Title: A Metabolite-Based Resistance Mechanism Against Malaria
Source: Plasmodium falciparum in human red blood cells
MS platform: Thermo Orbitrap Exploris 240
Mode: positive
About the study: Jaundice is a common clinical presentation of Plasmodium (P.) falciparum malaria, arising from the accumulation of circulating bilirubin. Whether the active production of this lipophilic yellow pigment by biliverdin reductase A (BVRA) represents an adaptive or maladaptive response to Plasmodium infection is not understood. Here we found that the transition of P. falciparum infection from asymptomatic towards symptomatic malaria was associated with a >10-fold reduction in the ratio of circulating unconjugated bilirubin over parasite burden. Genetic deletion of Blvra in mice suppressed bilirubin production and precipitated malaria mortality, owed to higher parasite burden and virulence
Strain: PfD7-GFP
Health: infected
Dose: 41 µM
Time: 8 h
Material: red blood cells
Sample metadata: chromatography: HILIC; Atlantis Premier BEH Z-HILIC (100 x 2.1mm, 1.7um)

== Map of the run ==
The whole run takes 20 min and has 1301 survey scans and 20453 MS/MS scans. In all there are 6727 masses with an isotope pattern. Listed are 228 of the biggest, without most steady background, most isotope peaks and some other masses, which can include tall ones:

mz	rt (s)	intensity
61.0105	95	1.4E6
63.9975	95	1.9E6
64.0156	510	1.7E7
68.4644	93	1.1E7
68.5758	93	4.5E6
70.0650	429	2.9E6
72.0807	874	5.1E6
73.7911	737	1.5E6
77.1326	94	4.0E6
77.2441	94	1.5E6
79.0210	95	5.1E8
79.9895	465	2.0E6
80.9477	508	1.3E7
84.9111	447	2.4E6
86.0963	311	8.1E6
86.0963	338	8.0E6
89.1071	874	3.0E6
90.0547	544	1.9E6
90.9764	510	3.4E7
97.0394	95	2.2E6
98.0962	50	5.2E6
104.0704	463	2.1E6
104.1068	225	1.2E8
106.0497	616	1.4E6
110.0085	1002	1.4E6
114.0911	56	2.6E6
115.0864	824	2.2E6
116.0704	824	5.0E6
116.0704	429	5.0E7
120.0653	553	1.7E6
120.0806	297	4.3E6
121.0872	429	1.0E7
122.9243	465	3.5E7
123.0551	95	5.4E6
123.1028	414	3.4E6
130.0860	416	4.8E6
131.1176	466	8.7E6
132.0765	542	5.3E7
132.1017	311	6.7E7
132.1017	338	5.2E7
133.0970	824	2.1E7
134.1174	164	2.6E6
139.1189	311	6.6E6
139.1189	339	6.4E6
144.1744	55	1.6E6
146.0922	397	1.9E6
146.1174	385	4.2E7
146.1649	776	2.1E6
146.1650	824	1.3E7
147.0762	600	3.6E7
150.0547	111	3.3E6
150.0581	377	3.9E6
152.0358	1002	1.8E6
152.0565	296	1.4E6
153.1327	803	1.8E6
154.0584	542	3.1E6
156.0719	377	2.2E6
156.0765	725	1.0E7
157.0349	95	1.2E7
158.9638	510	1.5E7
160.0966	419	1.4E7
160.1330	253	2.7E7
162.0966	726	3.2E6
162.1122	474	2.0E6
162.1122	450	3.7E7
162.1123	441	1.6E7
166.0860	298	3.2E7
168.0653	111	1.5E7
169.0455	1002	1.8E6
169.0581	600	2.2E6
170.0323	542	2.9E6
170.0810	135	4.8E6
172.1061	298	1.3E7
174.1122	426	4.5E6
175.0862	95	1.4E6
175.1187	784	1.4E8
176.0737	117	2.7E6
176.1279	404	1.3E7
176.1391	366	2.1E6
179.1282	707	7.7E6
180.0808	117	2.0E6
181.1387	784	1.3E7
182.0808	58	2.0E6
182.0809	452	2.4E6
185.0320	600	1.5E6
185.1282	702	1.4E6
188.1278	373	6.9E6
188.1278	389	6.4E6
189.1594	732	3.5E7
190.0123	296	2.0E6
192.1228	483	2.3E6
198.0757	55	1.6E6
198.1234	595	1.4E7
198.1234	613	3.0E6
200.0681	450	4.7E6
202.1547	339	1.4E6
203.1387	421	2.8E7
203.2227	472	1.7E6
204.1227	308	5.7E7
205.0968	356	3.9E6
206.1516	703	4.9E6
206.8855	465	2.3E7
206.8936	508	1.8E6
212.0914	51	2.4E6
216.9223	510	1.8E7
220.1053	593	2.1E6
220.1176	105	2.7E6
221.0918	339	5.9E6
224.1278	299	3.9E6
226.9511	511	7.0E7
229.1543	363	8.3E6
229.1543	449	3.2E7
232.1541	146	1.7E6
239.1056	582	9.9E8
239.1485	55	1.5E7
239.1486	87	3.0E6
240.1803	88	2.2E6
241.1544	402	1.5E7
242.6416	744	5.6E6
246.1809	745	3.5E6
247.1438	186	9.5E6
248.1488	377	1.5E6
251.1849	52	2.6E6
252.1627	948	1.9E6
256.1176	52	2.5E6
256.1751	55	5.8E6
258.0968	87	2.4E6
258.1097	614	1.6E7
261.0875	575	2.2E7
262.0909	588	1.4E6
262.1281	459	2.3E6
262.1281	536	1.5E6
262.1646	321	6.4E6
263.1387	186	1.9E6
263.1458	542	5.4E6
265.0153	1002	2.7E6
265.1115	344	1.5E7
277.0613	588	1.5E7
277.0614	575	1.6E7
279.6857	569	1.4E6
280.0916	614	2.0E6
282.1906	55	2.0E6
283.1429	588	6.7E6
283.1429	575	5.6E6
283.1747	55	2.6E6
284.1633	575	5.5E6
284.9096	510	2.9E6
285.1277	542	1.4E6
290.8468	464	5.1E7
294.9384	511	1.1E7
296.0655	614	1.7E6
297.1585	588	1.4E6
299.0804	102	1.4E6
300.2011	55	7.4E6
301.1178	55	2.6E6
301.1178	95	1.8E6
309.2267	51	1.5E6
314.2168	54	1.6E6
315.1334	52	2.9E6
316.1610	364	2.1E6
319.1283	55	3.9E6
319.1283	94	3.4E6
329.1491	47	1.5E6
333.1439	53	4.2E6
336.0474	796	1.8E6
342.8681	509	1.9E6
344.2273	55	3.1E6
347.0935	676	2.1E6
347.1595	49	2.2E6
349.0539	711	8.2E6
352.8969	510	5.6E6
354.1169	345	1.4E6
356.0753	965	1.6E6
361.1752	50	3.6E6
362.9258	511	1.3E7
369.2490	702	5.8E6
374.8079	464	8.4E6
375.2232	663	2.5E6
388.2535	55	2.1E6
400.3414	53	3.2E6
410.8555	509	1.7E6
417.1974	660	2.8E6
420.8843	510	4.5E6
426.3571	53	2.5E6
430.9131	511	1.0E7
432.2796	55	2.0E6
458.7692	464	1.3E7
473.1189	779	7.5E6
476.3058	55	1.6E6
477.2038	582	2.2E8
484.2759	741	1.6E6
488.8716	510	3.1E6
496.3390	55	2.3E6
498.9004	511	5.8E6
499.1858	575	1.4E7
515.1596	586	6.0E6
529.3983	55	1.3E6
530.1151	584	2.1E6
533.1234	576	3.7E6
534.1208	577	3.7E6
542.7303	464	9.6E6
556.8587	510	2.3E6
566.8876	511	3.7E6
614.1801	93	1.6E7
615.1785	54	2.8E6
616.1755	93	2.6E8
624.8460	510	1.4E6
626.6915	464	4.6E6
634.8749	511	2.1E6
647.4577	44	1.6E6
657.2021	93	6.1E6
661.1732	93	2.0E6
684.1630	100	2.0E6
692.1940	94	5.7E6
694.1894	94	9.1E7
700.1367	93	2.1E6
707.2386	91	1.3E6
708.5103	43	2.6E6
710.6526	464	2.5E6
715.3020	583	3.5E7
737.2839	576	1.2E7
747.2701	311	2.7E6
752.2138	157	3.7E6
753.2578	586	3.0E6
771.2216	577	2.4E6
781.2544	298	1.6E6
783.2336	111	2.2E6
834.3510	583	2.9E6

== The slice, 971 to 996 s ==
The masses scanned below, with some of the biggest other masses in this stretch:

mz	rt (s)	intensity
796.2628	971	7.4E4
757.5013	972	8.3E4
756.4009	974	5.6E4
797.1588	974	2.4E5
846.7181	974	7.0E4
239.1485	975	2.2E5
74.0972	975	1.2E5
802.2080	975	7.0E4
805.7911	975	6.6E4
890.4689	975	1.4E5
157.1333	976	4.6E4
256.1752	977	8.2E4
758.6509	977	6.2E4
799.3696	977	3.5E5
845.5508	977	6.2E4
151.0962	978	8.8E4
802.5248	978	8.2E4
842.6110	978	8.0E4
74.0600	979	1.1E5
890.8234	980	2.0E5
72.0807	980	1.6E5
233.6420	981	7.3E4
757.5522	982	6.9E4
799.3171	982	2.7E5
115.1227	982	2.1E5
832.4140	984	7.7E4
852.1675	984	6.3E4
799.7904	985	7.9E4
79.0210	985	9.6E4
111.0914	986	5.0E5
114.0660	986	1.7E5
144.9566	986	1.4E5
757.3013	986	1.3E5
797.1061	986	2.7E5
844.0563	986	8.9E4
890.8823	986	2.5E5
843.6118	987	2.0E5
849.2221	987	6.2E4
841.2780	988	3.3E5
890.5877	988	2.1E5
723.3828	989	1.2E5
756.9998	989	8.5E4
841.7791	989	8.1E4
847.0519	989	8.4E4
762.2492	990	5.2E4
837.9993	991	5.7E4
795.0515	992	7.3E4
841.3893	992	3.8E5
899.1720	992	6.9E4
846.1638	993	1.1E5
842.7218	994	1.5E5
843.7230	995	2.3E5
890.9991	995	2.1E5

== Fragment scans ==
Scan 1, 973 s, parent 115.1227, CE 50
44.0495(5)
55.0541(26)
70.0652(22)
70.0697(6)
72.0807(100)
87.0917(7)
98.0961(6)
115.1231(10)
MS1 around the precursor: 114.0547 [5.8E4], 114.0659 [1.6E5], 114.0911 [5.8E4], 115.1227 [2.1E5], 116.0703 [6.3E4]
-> Ion C6H15N2+, likely [M+H]+ of C6H14N2; structure open. Estimated probability 0.74.
Candidates for C6H14N2 [M+H]+, with the chance of each: 2,4,5-trimethylimidazolidine, CC1NC(C)C(C)N1 5%; 2-methyl-1,3-diazepane, CC1NCCCCN1 4%; N'-ethenylbutane-1,4-diamine, C=CNCCCCN 4%; 2-(aziridin-1-yl)-2-methylpropan-1-amine, CC(C)(CN)N1CC1 3%; not listed 84%
Fragment ions: 44.0495 = C2H6N+ (loss of C4H9N); 55.0541 = C4H7+ (loss of C2H8N2); 70.0652 = C4H8N+ (loss of C2H7N); 72.0807 = C4H10N+ (loss of C2H5N); 87.0917 = C4H11N2+ (loss of C2H4); 98.0961 = C6H12N+ (loss of NH3); 115.1231 = precursor

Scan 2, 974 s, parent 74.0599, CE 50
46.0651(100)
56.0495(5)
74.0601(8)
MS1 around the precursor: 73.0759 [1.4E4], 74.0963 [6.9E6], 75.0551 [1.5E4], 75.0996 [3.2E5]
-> [M+H]+ of C3H7NO; best candidate, uncertain: Dimethylformamide, CN(C)C=O. Estimated probability 0.53. The spectrum may be mixed.
Candidates for C3H7NO [M+H]+, with the chance of each: Dimethylformamide, CN(C)C=O 53%; N-Methylacetamide, CNC(C)=O 13%; Aminoacetone, CC(=O)CN 4%; Propanamide, CCC(N)=O 3%; not listed 27%
Fragment ions: 46.0651 = C2H8N+ (loss of CO); 56.0495 = C3H6N+ (loss of H2O); 74.0601 = precursor

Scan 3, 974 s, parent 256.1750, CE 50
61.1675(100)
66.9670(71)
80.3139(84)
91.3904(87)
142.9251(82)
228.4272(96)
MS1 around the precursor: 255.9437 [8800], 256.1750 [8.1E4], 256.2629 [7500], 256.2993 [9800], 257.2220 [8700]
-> Ion formula C10H26NO6+; adduct and structure open. This ion alone may not settle the call. Much of the strong signal is not assigned to this ion.

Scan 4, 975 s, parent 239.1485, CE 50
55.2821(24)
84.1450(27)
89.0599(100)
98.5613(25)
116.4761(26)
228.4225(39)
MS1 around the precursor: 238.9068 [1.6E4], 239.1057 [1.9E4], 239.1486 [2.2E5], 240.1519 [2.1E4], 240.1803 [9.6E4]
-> Ion formula C10H23O6+; adduct and structure open. A better scan would help confirm this. Much of the strong signal is not assigned to this ion.

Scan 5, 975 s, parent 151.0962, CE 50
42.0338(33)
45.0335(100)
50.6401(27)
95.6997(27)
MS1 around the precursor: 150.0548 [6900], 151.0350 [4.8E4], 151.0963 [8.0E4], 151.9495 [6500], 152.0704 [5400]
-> Tentatively Triethylene glycol, OCCOCCOCCO or a related isomer (C6H14O4, [M+H]+). Estimated probability 0.52. Likely class: Organooxygen compounds.
Candidates for C6H14O4 [M+H]+, with the chance of each: Triethylene glycol, OCCOCCOCCO 45%; not listed 55%
Fragment ions: 45.0335 = C2H5O+

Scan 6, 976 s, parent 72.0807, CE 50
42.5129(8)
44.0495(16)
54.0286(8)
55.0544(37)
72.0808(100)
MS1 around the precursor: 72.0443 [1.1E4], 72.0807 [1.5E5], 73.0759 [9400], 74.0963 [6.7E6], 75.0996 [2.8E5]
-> Ion C4H10N+, likely [M+H]+ of C4H9N; structure open. Estimated probability 0.85.
Candidates for C4H9N [M+H]+, with the chance of each: Pyrrolidine, C1CCNC1 18%; not listed 82%
Fragment ions: 44.0495 = C2H6N+ (loss of C2H4); 55.0544 = C4H7+ (loss of NH3); 72.0808 = precursor

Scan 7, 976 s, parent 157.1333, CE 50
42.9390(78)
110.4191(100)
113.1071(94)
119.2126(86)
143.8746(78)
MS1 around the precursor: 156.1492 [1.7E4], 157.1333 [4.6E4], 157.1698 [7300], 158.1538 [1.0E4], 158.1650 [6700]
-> Ion formula C8H17N2O+; adduct and structure open. Much of the strong signal is not assigned to this ion.

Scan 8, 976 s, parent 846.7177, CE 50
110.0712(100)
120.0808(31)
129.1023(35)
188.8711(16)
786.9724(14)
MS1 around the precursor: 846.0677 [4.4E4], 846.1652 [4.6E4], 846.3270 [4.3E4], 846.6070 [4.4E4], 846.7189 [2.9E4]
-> Unassigned. The spectrum may be mixed.

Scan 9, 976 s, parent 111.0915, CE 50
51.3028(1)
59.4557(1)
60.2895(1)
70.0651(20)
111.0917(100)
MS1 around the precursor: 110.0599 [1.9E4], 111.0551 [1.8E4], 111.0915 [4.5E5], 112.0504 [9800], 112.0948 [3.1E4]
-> Ion formula C6H11N2+; adduct and structure open. A better scan would help confirm this. Estimated probability 0.97.
Fragment ions: 70.0651 = C4H8N+ (loss of C2H3N); 111.0917 = precursor

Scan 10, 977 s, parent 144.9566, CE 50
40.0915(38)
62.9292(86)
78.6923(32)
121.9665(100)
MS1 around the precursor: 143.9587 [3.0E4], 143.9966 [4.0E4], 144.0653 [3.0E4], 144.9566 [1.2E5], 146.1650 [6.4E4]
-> Likely inorganic or metal-containing ion. A better scan would help confirm this. Estimated probability 0.78.

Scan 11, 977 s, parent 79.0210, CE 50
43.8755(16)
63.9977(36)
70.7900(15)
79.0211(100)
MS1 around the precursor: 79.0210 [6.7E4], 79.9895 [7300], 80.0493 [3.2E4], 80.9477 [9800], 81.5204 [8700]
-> [M+H]+ of C2H6OS, probably Dimethyl sulfoxide, C[S+](C)[O-]. A better scan would help confirm this. Estimated probability 0.84.
Candidates for C2H6OS [M+H]+, with the chance of each: Dimethyl sulfoxide, C[S+](C)[O-] 84%; not listed 16%

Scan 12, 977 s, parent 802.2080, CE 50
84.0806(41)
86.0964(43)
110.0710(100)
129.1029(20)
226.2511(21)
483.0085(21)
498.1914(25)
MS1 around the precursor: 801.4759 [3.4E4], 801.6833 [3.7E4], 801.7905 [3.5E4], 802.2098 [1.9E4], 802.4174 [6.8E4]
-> Unassigned. The spectrum may be mixed.

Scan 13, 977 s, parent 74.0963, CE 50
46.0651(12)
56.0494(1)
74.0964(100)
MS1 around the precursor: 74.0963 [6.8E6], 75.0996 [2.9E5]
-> Ion formula C4H12N+; adduct and structure open. Estimated probability 1.00. Likely class: Organonitrogen compounds. Possibly formed in the source.
Fragment ions: 46.0651 = C2H8N+ (loss of C2H4); 74.0964 = precursor

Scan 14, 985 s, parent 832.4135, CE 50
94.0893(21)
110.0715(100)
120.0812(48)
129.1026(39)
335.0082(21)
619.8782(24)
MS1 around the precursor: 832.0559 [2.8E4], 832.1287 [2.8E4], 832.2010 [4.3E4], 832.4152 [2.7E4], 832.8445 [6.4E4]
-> Unknown. The spectrum may be mixed.

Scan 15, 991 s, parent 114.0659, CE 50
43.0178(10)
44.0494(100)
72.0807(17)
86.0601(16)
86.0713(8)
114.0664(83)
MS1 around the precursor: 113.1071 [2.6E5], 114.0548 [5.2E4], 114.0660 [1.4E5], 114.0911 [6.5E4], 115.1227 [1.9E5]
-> [M+H]+ of C4H7N3O, probably Creatinine, CN1CC(=O)NC1=N. Estimated probability 0.87. Likely class: Carboxylic acids and derivatives. The spectrum may be mixed.
Candidates for C4H7N3O [M+H]+, with the chance of each: Creatinine, CN1CC(=O)NC1=N 87%; not listed 13%
Fragment ions: 43.0178 = C2H3O+ (loss of C2H5N3); 44.0494 = C2H6N+ (loss of C2H2N2O); 86.0713 = C3H8N3+ (loss of CO); 114.0664 = precursor

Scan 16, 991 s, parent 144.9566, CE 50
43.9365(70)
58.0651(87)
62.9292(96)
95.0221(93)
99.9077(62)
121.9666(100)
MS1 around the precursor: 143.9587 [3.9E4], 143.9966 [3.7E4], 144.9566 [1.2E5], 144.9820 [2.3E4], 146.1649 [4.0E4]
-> Likely inorganic or metal-containing ion. Estimated probability 0.65.

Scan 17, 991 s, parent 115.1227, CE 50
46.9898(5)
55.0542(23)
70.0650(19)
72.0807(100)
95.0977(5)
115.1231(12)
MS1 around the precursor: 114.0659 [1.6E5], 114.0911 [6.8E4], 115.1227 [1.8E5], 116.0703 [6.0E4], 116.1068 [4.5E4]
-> Ion C6H15N2+, likely [M+H]+ of C6H14N2; structure open. Estimated probability 0.74.
Candidates for C6H14N2 [M+H]+, with the chance of each: 2,4,5-trimethylimidazolidine, CC1NC(C)C(C)N1 5%; 2-methyl-1,3-diazepane, CC1NCCCCN1 4%; N'-ethenylbutane-1,4-diamine, C=CNCCCCN 4%; 2-(aziridin-1-yl)-2-methylpropan-1-amine, CC(C)(CN)N1CC1 3%; not listed 84%
Fragment ions: 55.0542 = C4H7+ (loss of C2H8N2); 70.0650 = C4H8N+ (loss of C2H7N); 72.0807 = C4H10N+ (loss of C2H5N); 115.1231 = precursor

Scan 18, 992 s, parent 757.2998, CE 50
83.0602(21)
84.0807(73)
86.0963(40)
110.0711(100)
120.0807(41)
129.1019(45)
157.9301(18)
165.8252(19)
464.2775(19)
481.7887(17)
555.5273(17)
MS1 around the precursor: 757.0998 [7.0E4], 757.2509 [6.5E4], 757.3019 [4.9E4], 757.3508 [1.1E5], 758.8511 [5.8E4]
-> No confident match or formula. The spectrum may be mixed.

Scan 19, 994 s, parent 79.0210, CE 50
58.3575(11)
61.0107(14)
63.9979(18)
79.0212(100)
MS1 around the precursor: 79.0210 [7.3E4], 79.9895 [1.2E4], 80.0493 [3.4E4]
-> [M+H]+ of C2H6OS, probably Dimethyl sulfoxide, C[S+](C)[O-]. Estimated probability 0.89.
Candidates for C2H6OS [M+H]+, with the chance of each: Dimethyl sulfoxide, C[S+](C)[O-] 89%; not listed 11%
Fragment ions: 61.0107 = C2H5S+ (loss of H2O); 79.0212 = precursor

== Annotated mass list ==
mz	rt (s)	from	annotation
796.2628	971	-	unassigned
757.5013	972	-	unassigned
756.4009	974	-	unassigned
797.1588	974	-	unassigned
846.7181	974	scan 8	unassigned
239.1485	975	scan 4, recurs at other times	probably C10H23O6+ (the spectrum may be mixed) (perhaps background, or a peak's tail)
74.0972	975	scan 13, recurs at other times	C4H12N+ (perhaps background, or a peak's tail)
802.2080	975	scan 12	unassigned
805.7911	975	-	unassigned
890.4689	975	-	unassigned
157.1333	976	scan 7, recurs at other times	probably C8H17N2O+ (the spectrum may be mixed) (perhaps background, or a peak's tail)
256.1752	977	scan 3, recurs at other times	probably C10H26NO6+ (the spectrum may be mixed) (perhaps background, or a peak's tail)
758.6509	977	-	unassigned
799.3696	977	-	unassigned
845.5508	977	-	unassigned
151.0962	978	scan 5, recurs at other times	tentatively Triethylene glycol or an isomer, C6H14O4 [M+H]+, usually a lab contaminant (perhaps background, or a peak's tail)
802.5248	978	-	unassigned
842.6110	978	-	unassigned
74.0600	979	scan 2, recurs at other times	tentatively Dimethylformamide, C3H7NO [M+H]+ (the spectrum may be mixed), usually a lab contaminant (perhaps background, or a peak's tail)
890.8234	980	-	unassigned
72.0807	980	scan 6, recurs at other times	probably C4H9N [M+H]+ (perhaps background, or a peak's tail)
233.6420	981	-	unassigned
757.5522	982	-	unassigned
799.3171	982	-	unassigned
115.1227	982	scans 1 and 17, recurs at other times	probably C6H14N2 [M+H]+ (perhaps background, or a peak's tail)
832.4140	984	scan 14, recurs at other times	unassigned (perhaps background, or a peak's tail)
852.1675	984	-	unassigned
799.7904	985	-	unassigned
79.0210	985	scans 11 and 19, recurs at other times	likely Dimethyl sulfoxide, C2H6OS [M+H]+, usually a lab contaminant (perhaps background, or a peak's tail)
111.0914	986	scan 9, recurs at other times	probably C6H11N2+ (perhaps background, or a peak's tail)
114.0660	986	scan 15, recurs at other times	likely Creatinine, C4H7N3O [M+H]+ (the spectrum may be mixed) (perhaps background, or a peak's tail)
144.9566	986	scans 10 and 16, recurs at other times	probably an inorganic or metal-containing ion (perhaps background, or a peak's tail)
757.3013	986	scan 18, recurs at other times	unassigned (perhaps background, or a peak's tail)
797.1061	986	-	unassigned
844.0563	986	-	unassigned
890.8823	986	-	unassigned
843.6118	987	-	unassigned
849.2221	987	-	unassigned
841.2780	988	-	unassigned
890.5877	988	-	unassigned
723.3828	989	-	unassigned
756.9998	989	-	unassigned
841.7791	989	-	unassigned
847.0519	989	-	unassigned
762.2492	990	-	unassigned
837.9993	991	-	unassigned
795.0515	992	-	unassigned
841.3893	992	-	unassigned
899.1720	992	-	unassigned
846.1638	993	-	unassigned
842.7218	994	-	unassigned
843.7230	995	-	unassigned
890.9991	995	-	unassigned